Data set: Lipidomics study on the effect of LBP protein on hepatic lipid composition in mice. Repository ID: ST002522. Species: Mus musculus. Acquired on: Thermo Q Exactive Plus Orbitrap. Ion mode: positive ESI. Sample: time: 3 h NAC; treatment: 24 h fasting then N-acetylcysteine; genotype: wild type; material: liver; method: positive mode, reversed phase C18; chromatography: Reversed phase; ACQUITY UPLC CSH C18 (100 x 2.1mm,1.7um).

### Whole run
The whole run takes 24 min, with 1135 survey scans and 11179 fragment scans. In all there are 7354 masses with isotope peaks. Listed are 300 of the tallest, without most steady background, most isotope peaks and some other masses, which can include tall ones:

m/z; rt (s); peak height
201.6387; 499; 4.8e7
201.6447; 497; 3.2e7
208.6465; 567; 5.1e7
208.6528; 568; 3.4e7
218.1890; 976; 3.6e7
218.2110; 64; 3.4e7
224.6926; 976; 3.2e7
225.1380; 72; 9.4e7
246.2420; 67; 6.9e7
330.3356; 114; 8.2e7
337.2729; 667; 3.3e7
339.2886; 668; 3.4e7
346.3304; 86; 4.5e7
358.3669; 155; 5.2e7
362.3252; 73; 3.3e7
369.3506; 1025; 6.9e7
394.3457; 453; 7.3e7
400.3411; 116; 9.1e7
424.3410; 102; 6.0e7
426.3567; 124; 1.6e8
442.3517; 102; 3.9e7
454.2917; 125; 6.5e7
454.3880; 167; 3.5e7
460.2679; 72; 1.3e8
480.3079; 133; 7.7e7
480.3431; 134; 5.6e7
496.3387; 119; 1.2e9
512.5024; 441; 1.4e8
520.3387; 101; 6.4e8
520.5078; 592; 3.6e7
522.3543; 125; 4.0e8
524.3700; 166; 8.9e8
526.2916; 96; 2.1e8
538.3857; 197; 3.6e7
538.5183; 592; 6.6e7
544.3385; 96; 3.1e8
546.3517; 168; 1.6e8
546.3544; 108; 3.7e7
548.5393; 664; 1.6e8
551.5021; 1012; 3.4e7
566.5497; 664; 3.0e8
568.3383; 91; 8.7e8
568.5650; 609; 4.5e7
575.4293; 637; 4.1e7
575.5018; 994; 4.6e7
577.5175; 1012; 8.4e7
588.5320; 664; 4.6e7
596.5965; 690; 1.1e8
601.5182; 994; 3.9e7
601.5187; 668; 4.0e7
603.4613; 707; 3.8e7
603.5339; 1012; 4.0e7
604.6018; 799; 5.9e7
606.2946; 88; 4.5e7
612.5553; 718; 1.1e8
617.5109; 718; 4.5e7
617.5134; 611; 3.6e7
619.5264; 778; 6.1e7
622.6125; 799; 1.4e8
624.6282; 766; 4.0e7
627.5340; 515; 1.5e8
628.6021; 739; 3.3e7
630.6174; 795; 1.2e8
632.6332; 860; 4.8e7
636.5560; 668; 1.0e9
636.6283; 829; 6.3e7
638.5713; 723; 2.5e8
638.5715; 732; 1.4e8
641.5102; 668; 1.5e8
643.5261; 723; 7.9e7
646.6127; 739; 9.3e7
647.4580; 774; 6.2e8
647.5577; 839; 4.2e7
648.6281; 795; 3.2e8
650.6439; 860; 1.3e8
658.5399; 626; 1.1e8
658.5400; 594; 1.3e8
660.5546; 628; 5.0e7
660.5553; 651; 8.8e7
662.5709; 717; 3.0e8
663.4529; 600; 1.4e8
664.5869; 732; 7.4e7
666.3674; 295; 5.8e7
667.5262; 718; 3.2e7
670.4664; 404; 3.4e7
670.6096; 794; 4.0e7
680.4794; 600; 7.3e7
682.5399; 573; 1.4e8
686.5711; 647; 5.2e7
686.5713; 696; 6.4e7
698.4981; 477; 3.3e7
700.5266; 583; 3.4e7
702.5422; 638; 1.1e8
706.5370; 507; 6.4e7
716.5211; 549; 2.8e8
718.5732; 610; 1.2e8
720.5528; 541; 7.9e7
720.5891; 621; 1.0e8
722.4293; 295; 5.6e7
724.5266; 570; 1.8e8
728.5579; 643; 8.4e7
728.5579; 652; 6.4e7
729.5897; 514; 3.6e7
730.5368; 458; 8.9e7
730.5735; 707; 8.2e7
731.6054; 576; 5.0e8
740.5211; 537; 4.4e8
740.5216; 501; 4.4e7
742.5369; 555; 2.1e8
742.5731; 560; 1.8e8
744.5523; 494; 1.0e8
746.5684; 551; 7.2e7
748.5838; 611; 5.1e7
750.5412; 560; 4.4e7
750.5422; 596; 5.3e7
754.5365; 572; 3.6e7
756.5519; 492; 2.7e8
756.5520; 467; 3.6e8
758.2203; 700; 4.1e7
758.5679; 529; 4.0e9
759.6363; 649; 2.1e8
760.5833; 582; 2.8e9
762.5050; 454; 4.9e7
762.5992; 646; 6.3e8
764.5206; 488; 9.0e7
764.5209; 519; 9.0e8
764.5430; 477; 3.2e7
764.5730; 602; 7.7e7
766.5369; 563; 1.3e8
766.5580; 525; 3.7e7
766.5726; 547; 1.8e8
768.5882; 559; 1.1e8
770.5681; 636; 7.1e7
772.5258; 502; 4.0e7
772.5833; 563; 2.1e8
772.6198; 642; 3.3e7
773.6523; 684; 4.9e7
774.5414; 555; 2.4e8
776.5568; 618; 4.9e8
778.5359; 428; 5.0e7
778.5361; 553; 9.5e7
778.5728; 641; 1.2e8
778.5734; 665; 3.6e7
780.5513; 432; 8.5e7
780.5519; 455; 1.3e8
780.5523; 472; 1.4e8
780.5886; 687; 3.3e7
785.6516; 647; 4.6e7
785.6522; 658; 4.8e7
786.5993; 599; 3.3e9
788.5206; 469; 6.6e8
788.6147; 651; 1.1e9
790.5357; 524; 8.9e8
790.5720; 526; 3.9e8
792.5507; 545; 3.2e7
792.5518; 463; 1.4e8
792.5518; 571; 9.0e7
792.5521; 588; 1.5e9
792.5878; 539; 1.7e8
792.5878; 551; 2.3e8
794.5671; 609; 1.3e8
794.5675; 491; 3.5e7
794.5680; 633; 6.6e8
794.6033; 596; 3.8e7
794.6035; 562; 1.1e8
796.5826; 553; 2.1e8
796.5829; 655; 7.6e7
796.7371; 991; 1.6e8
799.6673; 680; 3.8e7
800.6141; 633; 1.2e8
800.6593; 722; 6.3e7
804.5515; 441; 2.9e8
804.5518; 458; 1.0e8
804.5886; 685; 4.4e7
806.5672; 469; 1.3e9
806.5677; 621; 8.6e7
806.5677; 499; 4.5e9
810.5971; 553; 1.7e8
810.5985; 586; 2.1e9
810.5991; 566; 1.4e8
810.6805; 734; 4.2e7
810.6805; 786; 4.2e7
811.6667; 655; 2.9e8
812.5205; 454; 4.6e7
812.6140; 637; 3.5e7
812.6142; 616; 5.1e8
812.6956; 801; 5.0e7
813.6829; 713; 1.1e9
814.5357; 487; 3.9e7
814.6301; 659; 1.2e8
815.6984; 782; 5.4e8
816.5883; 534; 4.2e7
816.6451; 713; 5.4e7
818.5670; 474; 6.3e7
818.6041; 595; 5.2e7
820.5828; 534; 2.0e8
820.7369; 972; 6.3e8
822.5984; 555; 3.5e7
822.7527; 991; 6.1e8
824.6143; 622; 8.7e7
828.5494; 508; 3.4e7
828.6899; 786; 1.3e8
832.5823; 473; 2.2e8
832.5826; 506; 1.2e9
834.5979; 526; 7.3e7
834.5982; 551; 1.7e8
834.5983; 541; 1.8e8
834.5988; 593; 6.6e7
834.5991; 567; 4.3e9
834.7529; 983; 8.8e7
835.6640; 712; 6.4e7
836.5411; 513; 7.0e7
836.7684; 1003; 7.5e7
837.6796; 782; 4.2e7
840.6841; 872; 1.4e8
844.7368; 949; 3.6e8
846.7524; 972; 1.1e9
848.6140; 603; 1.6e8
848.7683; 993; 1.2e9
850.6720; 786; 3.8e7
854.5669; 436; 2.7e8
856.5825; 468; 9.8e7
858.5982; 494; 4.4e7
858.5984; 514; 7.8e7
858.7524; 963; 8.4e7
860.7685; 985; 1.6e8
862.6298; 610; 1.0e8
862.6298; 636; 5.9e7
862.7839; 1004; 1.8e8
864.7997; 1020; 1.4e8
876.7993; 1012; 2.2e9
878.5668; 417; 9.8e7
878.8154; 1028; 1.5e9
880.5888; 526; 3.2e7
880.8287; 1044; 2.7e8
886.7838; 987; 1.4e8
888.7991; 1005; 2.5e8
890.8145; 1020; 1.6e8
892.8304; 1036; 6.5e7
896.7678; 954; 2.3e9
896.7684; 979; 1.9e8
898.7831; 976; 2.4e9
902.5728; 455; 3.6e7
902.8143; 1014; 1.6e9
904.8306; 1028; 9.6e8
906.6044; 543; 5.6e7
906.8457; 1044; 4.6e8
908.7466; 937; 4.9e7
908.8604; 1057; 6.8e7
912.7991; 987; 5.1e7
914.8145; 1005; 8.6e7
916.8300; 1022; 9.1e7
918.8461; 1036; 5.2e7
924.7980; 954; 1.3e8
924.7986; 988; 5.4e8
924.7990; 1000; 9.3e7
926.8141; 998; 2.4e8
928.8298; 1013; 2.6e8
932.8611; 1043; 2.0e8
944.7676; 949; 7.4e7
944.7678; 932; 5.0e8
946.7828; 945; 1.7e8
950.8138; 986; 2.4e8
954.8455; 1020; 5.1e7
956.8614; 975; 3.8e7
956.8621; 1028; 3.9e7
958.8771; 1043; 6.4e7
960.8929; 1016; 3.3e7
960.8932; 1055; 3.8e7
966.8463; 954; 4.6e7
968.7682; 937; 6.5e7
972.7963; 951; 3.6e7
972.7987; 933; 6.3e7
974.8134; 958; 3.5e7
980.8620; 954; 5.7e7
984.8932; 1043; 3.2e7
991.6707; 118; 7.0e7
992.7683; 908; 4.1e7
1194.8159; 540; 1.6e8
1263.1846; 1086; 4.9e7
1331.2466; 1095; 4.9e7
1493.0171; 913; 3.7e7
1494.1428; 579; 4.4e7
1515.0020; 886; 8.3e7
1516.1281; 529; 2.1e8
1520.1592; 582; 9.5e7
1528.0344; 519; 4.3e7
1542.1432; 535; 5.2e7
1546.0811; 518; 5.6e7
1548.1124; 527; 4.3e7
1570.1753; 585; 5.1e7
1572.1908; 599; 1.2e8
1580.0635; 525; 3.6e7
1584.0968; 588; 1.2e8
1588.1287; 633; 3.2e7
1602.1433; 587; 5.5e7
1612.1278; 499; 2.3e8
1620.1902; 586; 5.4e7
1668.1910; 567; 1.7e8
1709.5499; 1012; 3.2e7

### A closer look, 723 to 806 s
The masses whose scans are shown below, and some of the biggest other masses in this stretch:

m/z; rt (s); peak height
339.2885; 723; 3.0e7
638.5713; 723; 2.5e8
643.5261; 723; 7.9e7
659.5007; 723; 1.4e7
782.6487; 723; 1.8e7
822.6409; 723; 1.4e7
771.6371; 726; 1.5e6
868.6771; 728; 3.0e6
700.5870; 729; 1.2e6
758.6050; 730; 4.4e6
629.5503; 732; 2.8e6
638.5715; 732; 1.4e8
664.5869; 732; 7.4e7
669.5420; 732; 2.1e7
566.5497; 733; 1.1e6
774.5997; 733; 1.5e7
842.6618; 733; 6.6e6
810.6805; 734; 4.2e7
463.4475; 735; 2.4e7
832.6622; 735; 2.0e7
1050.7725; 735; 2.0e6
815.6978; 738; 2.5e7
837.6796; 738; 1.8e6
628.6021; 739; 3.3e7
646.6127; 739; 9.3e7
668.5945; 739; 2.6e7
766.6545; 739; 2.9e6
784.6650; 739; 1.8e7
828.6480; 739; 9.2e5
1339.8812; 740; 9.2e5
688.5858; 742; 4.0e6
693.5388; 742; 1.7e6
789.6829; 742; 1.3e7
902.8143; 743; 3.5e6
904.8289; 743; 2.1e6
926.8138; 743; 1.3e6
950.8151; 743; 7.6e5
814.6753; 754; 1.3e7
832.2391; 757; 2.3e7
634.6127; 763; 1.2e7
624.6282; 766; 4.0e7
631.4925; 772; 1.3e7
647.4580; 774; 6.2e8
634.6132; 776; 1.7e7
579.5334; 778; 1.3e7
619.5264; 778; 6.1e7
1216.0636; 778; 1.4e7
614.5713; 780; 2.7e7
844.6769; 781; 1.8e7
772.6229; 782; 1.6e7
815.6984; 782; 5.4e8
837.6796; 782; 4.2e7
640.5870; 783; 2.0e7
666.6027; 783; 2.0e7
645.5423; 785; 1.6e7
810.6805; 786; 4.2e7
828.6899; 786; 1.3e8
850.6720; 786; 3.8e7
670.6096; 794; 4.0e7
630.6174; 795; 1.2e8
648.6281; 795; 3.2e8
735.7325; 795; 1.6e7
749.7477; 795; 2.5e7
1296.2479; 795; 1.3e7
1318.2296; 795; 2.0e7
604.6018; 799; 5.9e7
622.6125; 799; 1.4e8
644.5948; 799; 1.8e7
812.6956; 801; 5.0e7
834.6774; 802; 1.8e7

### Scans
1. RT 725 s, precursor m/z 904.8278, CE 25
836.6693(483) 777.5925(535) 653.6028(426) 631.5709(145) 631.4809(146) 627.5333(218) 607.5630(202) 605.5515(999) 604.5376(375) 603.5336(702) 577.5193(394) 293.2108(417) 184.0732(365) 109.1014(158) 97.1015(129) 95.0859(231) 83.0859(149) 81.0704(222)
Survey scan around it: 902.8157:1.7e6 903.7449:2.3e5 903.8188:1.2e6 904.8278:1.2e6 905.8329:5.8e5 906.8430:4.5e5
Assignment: Lipid: TG 54:2 (C57H106O6, [M+NH4]+).
Annotated peaks: 81.0704 C6H9+; 83.0859 C6H11+; 95.0859 C7H11+; 97.1015 C7H13+; 109.1014 C8H13+; 293.2108 C18H29O3+; 577.5193 C37H69O4+; 603.5336 C39H71O4+; 605.5515 C39H73O4+

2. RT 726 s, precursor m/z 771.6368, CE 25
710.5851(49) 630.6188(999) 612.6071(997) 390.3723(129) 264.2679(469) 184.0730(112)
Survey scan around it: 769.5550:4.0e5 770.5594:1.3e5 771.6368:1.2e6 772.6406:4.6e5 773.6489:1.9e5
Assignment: Composition C44H88N2O6P+; not identified further. Estimated probability 0.99. Class: Organic phosphoric acids and derivatives.
Annotated peaks: 184.0730 C5H15NO4P+; 264.2679 C18H34N+; 390.3723 C26H48NO+; 612.6071 C42H78NO+; 630.6188 C42H80NO2+; 710.5851 C42H81NO5P+ (loss of C2H7NO)

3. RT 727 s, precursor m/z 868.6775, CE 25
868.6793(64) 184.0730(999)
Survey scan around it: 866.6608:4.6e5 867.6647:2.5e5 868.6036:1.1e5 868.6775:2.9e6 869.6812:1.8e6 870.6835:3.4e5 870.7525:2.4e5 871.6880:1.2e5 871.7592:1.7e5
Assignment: Lipid PC 42:3 (C50H94NO8P, [M+H]+); chains and positions are not fixed. Estimated probability 0.93.
Annotated peaks: 184.0730 C5H15NO4P+; 868.6793 precursor

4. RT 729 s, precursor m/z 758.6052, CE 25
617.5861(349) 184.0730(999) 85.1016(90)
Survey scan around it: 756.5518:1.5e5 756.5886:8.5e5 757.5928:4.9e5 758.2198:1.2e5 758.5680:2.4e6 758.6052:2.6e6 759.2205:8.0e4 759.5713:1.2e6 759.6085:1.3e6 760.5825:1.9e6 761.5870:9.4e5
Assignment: Composition C43H85NO7P+; not identified further. Estimated probability 0.99.
Annotated peaks: 85.1016 C6H13+; 184.0730 C5H15NO4P+; 617.5861 C41H77O3+

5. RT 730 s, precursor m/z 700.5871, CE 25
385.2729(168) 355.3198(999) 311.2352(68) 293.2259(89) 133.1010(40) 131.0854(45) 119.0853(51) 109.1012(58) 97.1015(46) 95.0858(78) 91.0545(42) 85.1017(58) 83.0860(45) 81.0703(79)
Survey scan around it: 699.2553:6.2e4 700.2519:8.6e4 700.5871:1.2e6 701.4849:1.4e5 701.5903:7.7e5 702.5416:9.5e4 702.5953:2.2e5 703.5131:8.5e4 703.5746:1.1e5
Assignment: Level 3: DG 19:0_22:6 | C44H74O5 | [M+NH4]+.
Annotated peaks: 81.0703 C6H9+; 83.0860 C6H11+; 85.1017 C6H13+; 91.0545 C7H7+; 95.0858 C7H11+; 97.1015 C7H13+; 109.1012 C8H13+; 119.0853 C9H11+; 131.0854 C10H11+; 133.1010 C10H13+; 293.2259 C22H29+; 355.3198 C22H43O3+; 385.2729 C25H37O3+

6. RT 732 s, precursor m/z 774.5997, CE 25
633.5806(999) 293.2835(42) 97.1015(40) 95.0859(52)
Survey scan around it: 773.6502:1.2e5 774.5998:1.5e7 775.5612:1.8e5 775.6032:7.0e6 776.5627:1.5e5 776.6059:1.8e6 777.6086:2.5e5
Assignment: phosphatidylethanolamine; PE 38:1; C43H84NO8P; [M+H]+.
Annotated peaks: 95.0859 C7H11+; 97.1015 C7H13+; 293.2835 C20H37O+; 633.5806 C41H77O4+

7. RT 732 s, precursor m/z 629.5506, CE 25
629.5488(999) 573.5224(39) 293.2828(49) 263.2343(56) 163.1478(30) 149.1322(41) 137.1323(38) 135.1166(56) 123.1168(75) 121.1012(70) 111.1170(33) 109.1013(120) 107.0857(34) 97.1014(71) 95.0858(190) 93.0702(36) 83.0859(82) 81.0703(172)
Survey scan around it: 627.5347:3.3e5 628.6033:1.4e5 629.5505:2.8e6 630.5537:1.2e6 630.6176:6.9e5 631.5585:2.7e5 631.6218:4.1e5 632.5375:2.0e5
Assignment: Ion formula probably C41H73O4+.
Annotated peaks: 81.0703 C6H9+; 83.0859 C6H11+; 93.0702 C7H9+; 95.0858 C7H11+; 97.1014 C7H13+; 107.0857 C8H11+; 109.1013 C8H13+; 111.1170 C8H15+; 121.1012 C9H13+; 123.1168 C9H15+; 135.1166 C10H15+; 137.1323 C10H17+; 149.1322 C11H17+; 163.1478 C12H19+; 629.5488 precursor

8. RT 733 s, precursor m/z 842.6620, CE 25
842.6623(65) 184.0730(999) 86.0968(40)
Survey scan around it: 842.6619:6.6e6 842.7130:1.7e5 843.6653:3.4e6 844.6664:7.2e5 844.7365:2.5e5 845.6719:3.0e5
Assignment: Ion C48H93NO8P+, likely [M+H]+ of C48H92NO8P; structure open. Estimated probability 1.00. Class: Glycerophospholipids.
Annotated peaks: 86.0968 C5H12N+; 184.0730 C5H15NO4P+; 842.6623 precursor

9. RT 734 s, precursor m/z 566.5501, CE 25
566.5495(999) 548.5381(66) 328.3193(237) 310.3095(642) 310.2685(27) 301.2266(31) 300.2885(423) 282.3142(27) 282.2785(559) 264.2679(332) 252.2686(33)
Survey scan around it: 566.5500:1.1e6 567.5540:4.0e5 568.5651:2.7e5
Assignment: ceramide; Cer 18:1;O2/18:0; C36H71NO3; [M+H]+. Double-bond positions are not determined.
Annotated peaks: 252.2686 C17H34N+; 264.2679 C18H34N+; 282.2785 C18H36NO+; 566.5495 precursor

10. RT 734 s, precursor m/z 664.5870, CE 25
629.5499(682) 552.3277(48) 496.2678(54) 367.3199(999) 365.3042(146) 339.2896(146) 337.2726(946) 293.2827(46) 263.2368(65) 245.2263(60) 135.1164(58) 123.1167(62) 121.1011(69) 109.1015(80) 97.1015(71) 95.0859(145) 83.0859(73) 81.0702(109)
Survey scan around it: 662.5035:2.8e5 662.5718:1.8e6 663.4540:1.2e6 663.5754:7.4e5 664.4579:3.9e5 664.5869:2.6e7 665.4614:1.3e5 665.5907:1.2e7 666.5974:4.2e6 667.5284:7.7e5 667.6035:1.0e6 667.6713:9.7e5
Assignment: [M+NH4]+ of DG 18:2_20:1, C41H74O5 (rule-based lipid annotation).
Annotated peaks: 81.0702 C6H9+; 83.0859 C6H11+; 95.0859 C7H11+; 97.1015 C7H13+; 109.1015 C8H13+; 121.1011 C9H13+; 123.1167 C9H15+; 135.1164 C10H15+; 245.2263 C18H29+; 263.2368 C18H31O+; 339.2896 C21H39O3+; 365.3042 C23H41O3+; 367.3199 C23H43O3+; 629.5499 C41H73O4+ (loss of H2O + NH3)

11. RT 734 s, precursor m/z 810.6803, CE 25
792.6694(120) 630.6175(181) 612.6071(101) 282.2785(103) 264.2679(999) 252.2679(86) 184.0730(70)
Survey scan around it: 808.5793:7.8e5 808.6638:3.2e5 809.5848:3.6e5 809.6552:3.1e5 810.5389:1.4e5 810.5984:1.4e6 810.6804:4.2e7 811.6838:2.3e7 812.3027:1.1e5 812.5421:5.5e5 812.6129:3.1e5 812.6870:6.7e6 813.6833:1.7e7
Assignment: The fragments point to hexosylceramide: HexCer 18:1;O2/24:1, C48H91NO8, [M+H]+.
Annotated peaks: 252.2679 C17H34N+; 264.2679 C18H34N+; 282.2785 C18H36NO+; 612.6071 C42H78NO+; 630.6175 C42H80NO2+; 792.6694 C48H90NO7+ (loss of H2O)

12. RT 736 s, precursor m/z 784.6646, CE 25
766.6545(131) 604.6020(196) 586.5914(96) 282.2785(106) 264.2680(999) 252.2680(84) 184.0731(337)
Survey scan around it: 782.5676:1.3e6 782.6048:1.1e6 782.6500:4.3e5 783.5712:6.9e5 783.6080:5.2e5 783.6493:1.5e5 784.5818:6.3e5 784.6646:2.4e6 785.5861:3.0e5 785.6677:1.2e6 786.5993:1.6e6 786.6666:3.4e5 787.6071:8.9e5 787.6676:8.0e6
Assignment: Fragments are those of a hexosylceramide. Mass fits HexCer 18:1;O2/22:0, C46H89NO8, as [M+H]+.
Annotated peaks: 252.2680 C17H34N+; 264.2680 C18H34N+; 282.2785 C18H36NO+; 586.5914 C40H76NO+; 604.6020 C40H78NO2+; 766.6545 C46H88NO7+ (loss of H2O)

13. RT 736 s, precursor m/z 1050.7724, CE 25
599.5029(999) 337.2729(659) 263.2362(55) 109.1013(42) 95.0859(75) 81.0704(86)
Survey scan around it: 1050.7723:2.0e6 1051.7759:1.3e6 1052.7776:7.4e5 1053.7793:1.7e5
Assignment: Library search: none. No formula scored well. Low-mass fragments fit 95.0859 C7H11+, 81.0704 C6H9+.

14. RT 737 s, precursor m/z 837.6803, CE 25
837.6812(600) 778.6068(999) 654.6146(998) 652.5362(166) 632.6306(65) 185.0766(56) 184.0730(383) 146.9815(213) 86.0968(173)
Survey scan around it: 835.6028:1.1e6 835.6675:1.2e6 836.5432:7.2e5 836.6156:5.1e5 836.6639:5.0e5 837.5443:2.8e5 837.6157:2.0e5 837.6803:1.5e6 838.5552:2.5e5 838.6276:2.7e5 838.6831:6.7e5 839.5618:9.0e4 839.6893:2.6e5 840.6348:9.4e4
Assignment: Probably SM 42:1;O2, C47H95N2O6P, as [M+Na]+. Estimated probability 0.82.
Annotated peaks: 86.0968 C5H12N+; 146.9815 C2H5NaO4P+; 632.6306 C40H83NNaO2+; 654.6146 C42H81NNaO2+; 778.6068 C44H86NNaO6P+ (loss of C3H9N); 837.6812 precursor

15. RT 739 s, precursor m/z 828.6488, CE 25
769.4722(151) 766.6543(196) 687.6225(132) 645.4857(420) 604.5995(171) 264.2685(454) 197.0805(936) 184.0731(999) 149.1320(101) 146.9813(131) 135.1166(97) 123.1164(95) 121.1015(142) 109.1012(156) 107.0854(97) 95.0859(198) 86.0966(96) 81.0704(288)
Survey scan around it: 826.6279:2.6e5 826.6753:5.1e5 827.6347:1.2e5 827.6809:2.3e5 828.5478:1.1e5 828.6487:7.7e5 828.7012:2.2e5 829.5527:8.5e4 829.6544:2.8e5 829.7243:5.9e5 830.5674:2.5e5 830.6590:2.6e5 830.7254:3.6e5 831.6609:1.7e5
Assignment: Composition C47H91NO8P+; not identified further. A better scan would help confirm this. Estimated probability 0.96.
Annotated peaks: 81.0704 C6H9+; 86.0966 C5H12N+; 95.0859 C7H11+; 107.0854 C8H11+; 109.1012 C8H13+; 121.1015 C9H13+; 123.1164 C9H15+; 135.1166 C10H15+; 149.1320 C11H17+; 184.0731 C5H15NO4P+; 197.0805 C10H13O4+; 264.2685 C18H34N+; 645.4857 C36H70O7P+

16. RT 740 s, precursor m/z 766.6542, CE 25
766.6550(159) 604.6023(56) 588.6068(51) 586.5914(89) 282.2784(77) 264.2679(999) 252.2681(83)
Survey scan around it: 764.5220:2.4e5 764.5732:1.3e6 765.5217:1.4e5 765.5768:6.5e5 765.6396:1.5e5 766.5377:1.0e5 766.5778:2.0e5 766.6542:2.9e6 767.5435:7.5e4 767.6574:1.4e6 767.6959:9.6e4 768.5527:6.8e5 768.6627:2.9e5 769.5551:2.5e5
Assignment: Comes out with scan 12, and the two masses fit one molecule, C46H89NO8, as [M+H]+ there and [M+H-H2O]+ here. That would make the ion C46H88NO7+.
Annotated peaks: 252.2681 C17H34N+; 264.2679 C18H34N+; 282.2784 C18H36NO+; 586.5914 C40H76NO+; 588.6068 C40H78NO+; 604.6023 C40H78NO2+; 766.6550 precursor

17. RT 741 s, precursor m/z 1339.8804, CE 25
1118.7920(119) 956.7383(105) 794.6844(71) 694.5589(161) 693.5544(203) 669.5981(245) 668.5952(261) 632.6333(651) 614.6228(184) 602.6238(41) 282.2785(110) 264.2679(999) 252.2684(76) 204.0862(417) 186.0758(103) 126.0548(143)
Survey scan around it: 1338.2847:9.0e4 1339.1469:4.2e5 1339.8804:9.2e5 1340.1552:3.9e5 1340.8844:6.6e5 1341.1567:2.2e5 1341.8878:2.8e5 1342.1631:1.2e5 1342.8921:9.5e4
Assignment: Ion C68H127N2O23+, likely [M+H]+ of C68H126N2O23; structure open. Estimated probability 0.95.
Annotated peaks: 126.0548 C6H8NO2+; 186.0758 C8H12NO4+; 204.0862 C8H14NO5+; 252.2684 C17H34N+; 264.2679 C18H34N+; 282.2785 C18H36NO+; 1118.7920 C60H112NO17+
Chance of each structure for C68H126N2O23 [M+H]+: Gb4Cer d18:1/24:0, CCCCCCCCCCCCCC=CC(O)C(COC1OC(CO)C(OC2OC(CO)C(OC3OC(CO)C(O)C(OC4OC(CO)C(O)C(O)C4NC(C)=O)C3O)C(O)C2O)C(O)C1O)NC(=O)CCCCCCCCCCCCCCCCCCCCCCC, p=7%; iGb4Cer d18:1/24:0, CCCCCCCCCCCCCC=CC(O)C(COC1OC(CO)C(OC2OC(CO)C(O)C(OC3OC(CO)C(O)C(OC4OC(CO)C(O)C(O)C4NC(C)=O)C3O)C2O)C(O)C1O)NC(=O)CCCCCCCCCCCCCCCCCCCCCCC, p=5%; other, p=88%

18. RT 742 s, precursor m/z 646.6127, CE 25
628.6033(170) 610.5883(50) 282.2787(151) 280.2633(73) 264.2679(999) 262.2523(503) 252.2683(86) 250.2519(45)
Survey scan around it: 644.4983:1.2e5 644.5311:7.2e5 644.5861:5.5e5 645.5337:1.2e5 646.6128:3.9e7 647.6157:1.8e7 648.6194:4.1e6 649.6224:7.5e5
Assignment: Level 3: Cer 42:3;O2 | C42H79NO3 | [M+H]+.
Annotated peaks: 252.2683 C17H34N+; 262.2523 C18H32N+; 264.2679 C18H34N+; 280.2633 C18H34NO+; 282.2787 C18H36NO+; 628.6033 C42H78NO2+ (loss of H2O)

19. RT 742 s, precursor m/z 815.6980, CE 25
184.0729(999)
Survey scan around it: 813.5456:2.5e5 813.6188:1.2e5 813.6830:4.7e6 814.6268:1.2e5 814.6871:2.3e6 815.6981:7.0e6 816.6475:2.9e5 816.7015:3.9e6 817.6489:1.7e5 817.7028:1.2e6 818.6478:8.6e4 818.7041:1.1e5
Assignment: Elutes with scan 14, and together they fit one molecule, C47H95N2O6P, as [M+Na]+ there and [M+H]+ here. So this ion is probably C47H96N2O6P+.
Annotated peaks: 184.0729 C5H15NO4P+

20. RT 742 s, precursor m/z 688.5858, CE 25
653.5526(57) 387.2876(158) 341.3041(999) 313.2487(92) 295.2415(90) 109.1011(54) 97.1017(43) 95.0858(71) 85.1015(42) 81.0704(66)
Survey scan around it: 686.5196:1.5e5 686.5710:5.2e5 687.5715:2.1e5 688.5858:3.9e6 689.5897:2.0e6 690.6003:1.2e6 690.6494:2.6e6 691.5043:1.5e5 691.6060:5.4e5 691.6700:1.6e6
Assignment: Level 3: DG 18:0_22:5 | C43H74O5 | [M+NH4]+. Chain lengths come from the fragments; sn-positions and double-bond positions are open.
Annotated peaks: 81.0704 C6H9+; 85.1015 C6H13+; 95.0858 C7H11+; 97.1017 C7H13+; 109.1011 C8H13+; 295.2415 C22H31+; 341.3041 C21H41O3+; 653.5526 C43H73O4+ (loss of H2O + NH3)

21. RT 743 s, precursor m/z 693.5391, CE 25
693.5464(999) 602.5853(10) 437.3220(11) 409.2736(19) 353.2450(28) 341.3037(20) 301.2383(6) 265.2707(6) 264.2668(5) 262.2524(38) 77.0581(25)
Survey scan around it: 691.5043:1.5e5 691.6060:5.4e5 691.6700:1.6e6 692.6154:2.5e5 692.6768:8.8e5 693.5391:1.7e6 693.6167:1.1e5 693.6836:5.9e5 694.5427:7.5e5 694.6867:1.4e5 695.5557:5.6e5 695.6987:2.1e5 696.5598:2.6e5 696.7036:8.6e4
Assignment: Appears at about the same time as scan 20, and together they fit one molecule, C43H74O5, as [M+NH4]+ there and [M+Na]+ here. The ion is then C43H74NaO5+.

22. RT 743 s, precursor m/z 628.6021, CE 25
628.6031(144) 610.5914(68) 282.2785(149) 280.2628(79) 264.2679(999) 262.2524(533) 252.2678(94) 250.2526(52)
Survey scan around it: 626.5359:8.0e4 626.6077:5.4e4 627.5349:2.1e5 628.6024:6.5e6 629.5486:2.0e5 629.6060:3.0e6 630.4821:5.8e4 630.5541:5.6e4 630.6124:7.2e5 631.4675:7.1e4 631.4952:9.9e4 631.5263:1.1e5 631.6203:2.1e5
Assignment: Elutes with scan 18, and the two masses fit one molecule, C42H79NO3, as [M+H]+ there and [M+H-H2O]+ here. So this ion is probably C42H78NO2+.
Annotated peaks: 250.2526 C17H32N+; 262.2524 C18H32N+; 264.2679 C18H34N+; 280.2628 C18H34NO+; 282.2785 C18H36NO+; 610.5914 C42H76NO+ (loss of H2O); 628.6031 precursor

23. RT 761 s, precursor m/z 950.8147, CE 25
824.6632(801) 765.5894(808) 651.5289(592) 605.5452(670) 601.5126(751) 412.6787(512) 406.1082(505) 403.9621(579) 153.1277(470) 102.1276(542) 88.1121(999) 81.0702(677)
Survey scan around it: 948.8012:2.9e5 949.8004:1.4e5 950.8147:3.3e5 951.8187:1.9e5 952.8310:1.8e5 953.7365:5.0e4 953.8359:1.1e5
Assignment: Composition C61H108NO6+; not identified further.

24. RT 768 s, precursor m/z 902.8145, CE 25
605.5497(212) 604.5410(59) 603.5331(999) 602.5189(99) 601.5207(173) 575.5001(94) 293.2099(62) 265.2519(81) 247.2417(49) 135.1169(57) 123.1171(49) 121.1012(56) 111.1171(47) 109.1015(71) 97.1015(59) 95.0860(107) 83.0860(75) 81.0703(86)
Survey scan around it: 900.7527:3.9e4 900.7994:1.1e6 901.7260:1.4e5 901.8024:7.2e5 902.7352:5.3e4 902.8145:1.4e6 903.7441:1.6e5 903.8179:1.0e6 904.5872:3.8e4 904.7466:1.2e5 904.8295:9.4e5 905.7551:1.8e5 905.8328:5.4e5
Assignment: triacylglycerol; TG 54:3; C57H104O6; [M+NH4]+.
Annotated peaks: 81.0703 C6H9+; 83.0860 C6H11+; 95.0860 C7H11+; 97.1015 C7H13+; 109.1015 C8H13+; 111.1171 C8H15+; 121.1012 C9H13+; 123.1171 C9H15+; 135.1169 C10H15+; 247.2417 C18H31+; 265.2519 C18H33O+; 601.5207 C39H69O4+; 603.5331 C39H71O4+; 605.5497 C39H73O4+

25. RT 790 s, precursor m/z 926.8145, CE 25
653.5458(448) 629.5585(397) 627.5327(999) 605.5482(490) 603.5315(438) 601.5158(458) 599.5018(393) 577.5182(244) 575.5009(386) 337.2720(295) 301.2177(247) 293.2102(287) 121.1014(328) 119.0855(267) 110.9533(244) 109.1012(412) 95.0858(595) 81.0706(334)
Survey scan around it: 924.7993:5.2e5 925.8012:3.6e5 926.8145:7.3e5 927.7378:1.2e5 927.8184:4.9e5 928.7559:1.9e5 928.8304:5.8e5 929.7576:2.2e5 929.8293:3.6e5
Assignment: Composition C59H108NO6+; not identified further.

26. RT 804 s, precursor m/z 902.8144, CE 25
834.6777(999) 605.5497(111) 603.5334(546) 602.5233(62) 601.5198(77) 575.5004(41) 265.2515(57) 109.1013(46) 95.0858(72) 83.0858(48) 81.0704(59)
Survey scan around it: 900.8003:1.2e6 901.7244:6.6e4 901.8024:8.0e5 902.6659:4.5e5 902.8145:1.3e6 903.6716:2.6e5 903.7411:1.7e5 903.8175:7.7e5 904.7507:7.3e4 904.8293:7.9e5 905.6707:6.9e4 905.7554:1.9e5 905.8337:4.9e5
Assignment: Lipid: TG 54:3 (C57H104O6, [M+NH4]+).
Annotated peaks: 81.0704 C6H9+; 83.0858 C6H11+; 95.0858 C7H11+; 109.1013 C8H13+; 601.5198 C39H69O4+; 603.5334 C39H71O4+; 605.5497 C39H73O4+

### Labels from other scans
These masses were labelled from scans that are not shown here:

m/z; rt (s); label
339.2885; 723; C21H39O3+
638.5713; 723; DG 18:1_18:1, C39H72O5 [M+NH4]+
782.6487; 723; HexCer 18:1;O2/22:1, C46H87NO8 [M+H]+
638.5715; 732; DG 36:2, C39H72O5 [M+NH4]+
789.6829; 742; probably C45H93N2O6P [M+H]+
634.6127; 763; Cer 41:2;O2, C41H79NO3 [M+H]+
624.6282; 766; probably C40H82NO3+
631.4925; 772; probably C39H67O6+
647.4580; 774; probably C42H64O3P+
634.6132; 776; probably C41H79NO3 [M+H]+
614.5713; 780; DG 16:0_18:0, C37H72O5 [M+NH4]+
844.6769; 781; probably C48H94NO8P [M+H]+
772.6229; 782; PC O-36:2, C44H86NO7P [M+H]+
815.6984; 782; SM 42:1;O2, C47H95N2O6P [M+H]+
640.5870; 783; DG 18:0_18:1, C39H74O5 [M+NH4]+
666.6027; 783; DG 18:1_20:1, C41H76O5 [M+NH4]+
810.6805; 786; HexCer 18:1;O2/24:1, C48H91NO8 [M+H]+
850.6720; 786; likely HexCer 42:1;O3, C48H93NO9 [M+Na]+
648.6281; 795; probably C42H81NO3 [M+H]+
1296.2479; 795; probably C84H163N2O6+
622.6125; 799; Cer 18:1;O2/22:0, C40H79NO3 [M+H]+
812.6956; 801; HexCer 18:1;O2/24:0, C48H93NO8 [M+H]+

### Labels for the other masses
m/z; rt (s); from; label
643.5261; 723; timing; probably [M+Na]+ of the molecule that gives 638.5713 (DG 18:1_18:1)
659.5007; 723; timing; probably [M+K]+ of the molecule that gives 638.5713 (DG 18:1_18:1)
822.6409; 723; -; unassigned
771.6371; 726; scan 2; C44H88N2O6P+
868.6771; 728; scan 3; PC 42:3, C50H94NO8P [M+H]+
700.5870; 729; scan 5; DG 19:0_22:6, C44H74O5 [M+NH4]+
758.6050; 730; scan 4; C43H85NO7P+
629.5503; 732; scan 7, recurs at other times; tentatively C41H73O4+ (perhaps background, or a peak's tail)
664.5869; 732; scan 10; DG 18:2_20:1, C41H74O5 [M+NH4]+
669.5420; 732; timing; probably [M+Na]+ of the molecule that gives 664.5869 (DG 18:2_20:1)
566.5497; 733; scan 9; Cer 18:1;O2/18:0, C36H71NO3 [M+H]+
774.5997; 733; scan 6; PE 38:1, C43H84NO8P [M+H]+
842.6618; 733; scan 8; probably C48H92NO8P [M+H]+
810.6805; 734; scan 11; HexCer 18:1;O2/24:1, C48H91NO8 [M+H]+
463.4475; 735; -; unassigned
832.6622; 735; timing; probably [M+Na]+ of the molecule that gives 810.6805 (HexCer 18:1;O2/24:1)
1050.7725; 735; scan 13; unassigned
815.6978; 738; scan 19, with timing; probably [M+H]+ of the molecule that gives 837.6796 (likely SM 42:1;O2)
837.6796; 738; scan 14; likely SM 42:1;O2, C47H95N2O6P [M+Na]+
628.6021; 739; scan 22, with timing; probably [M+H-H2O]+ of the molecule that gives 646.6127 (Cer 42:3;O2)
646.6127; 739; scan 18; Cer 42:3;O2, C42H79NO3 [M+H]+
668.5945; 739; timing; probably [M+Na]+ of the molecule that gives 646.6127 (Cer 42:3;O2)
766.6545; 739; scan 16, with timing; probably [M+H-H2O]+ of the molecule that gives 784.6650 (HexCer 18:1;O2/22:0)
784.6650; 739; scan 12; HexCer 18:1;O2/22:0, C46H89NO8 [M+H]+
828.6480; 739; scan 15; probably C47H91NO8P+
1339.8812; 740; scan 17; probably C68H126N2O23 [M+H]+
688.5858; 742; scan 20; DG 18:0_22:5, C43H74O5 [M+NH4]+
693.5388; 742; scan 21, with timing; probably [M+Na]+ of the molecule that gives 688.5858 (DG 18:0_22:5)
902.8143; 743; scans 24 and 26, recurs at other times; TG 54:3, C57H104O6 [M+NH4]+ (perhaps background, or a peak's tail)
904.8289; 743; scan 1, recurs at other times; TG 54:2, C57H106O6 [M+NH4]+ (perhaps background, or a peak's tail)
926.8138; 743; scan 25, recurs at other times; probably C59H108NO6+ (perhaps background, or a peak's tail)
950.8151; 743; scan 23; probably C61H108NO6+
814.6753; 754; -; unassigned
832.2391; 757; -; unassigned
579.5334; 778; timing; probably [M+H-H2O]+ of the molecule that gives 614.5713 (DG 16:0_18:0)
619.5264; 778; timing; probably [M+Na]+ of the molecule that gives 614.5713 (DG 16:0_18:0)
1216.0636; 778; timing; probably [2M+Na]+ of the molecule that gives 614.5713 (DG 16:0_18:0)
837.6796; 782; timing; probably [M+Na]+ of the molecule that gives 815.6984 (SM 42:1;O2)
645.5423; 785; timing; probably [M+Na]+ of the molecule that gives 640.5870 (DG 18:0_18:1)
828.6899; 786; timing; probably [M+H]+ of the molecule that gives 850.6720 (likely HexCer 42:1;O3)
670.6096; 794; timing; probably [M+Na]+ of the molecule that gives 648.6281 (C42H81NO3)
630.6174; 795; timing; probably [M+H-H2O]+ of the molecule that gives 648.6281 (C42H81NO3)
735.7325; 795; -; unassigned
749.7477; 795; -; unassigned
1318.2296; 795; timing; probably [2M+Na]+ of the molecule that gives 648.6281 (C42H81NO3)
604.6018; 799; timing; probably [M+H-H2O]+ of the molecule that gives 622.6125 (Cer 18:1;O2/22:0)
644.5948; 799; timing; probably [M+Na]+ of the molecule that gives 622.6125 (Cer 18:1;O2/22:0)
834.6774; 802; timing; probably [M+Na]+ of the molecule that gives 812.6956 (HexCer 18:1;O2/24:0)

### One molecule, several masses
- At 723 s, 3 masses probably come from one molecule, DG 18:1_18:1 (C39H72O5): 638.5713 [M+NH4]+, 643.5261 [M+Na]+ and 659.5007 [M+K]+.
- At 732 s, 2 masses probably come from one molecule, DG 18:2_20:1 (C41H74O5): 664.5869 [M+NH4]+ and 669.5420 [M+Na]+.
- At 734 s, 2 masses probably come from one molecule, HexCer 18:1;O2/24:1 (C48H91NO8): 810.6805 [M+H]+ and 832.6622 [M+Na]+.
- At 738 s, 2 masses probably come from one molecule, likely SM 42:1;O2 (C47H95N2O6P): 837.6796 [M+Na]+ and 815.6978 [M+H]+.
- At 739 s, 3 masses probably come from one molecule, Cer 42:3;O2 (C42H79NO3): 646.6127 [M+H]+, 668.5945 [M+Na]+ and 628.6021 [M+H-H2O]+.
- At 739 s, 2 masses probably come from one molecule, HexCer 18:1;O2/22:0 (C46H89NO8): 784.6650 [M+H]+ and 766.6545 [M+H-H2O]+.
- At 742 s, 2 masses probably come from one molecule, DG 18:0_22:5 (C43H74O5): 688.5858 [M+NH4]+ and 693.5388 [M+Na]+.
- At 780 s, 4 masses probably come from one molecule, DG 16:0_18:0 (C37H72O5): 614.5713 [M+NH4]+, 619.5264 [M+Na]+, 579.5334 [M+H-H2O]+ and 1216.0636 [2M+Na]+.
- At 782 s, 2 masses probably come from one molecule, SM 42:1;O2 (C47H95N2O6P): 815.6984 [M+H]+ and 837.6796 [M+Na]+.
- At 783 s, 2 masses probably come from one molecule, DG 18:0_18:1 (C39H74O5): 640.5870 [M+NH4]+ and 645.5423 [M+Na]+.
- At 786 s, 2 masses probably come from one molecule, likely HexCer 42:1;O3 (C48H93NO9): 850.6720 [M+Na]+ and 828.6899 [M+H]+.
- At 795 s, 4 masses probably come from one molecule, C42H81NO3: 648.6281 [M+H]+, 670.6096 [M+Na]+, 630.6174 [M+H-H2O]+ and 1318.2296 [2M+Na]+.
- At 799 s, 3 masses probably come from one molecule, Cer 18:1;O2/22:0 (C40H79NO3): 622.6125 [M+H]+, 644.5948 [M+Na]+ and 604.6018 [M+H-H2O]+.
- At 801 s, 2 masses probably come from one molecule, HexCer 18:1;O2/24:0 (C48H93NO8): 812.6956 [M+H]+ and 834.6774 [M+Na]+.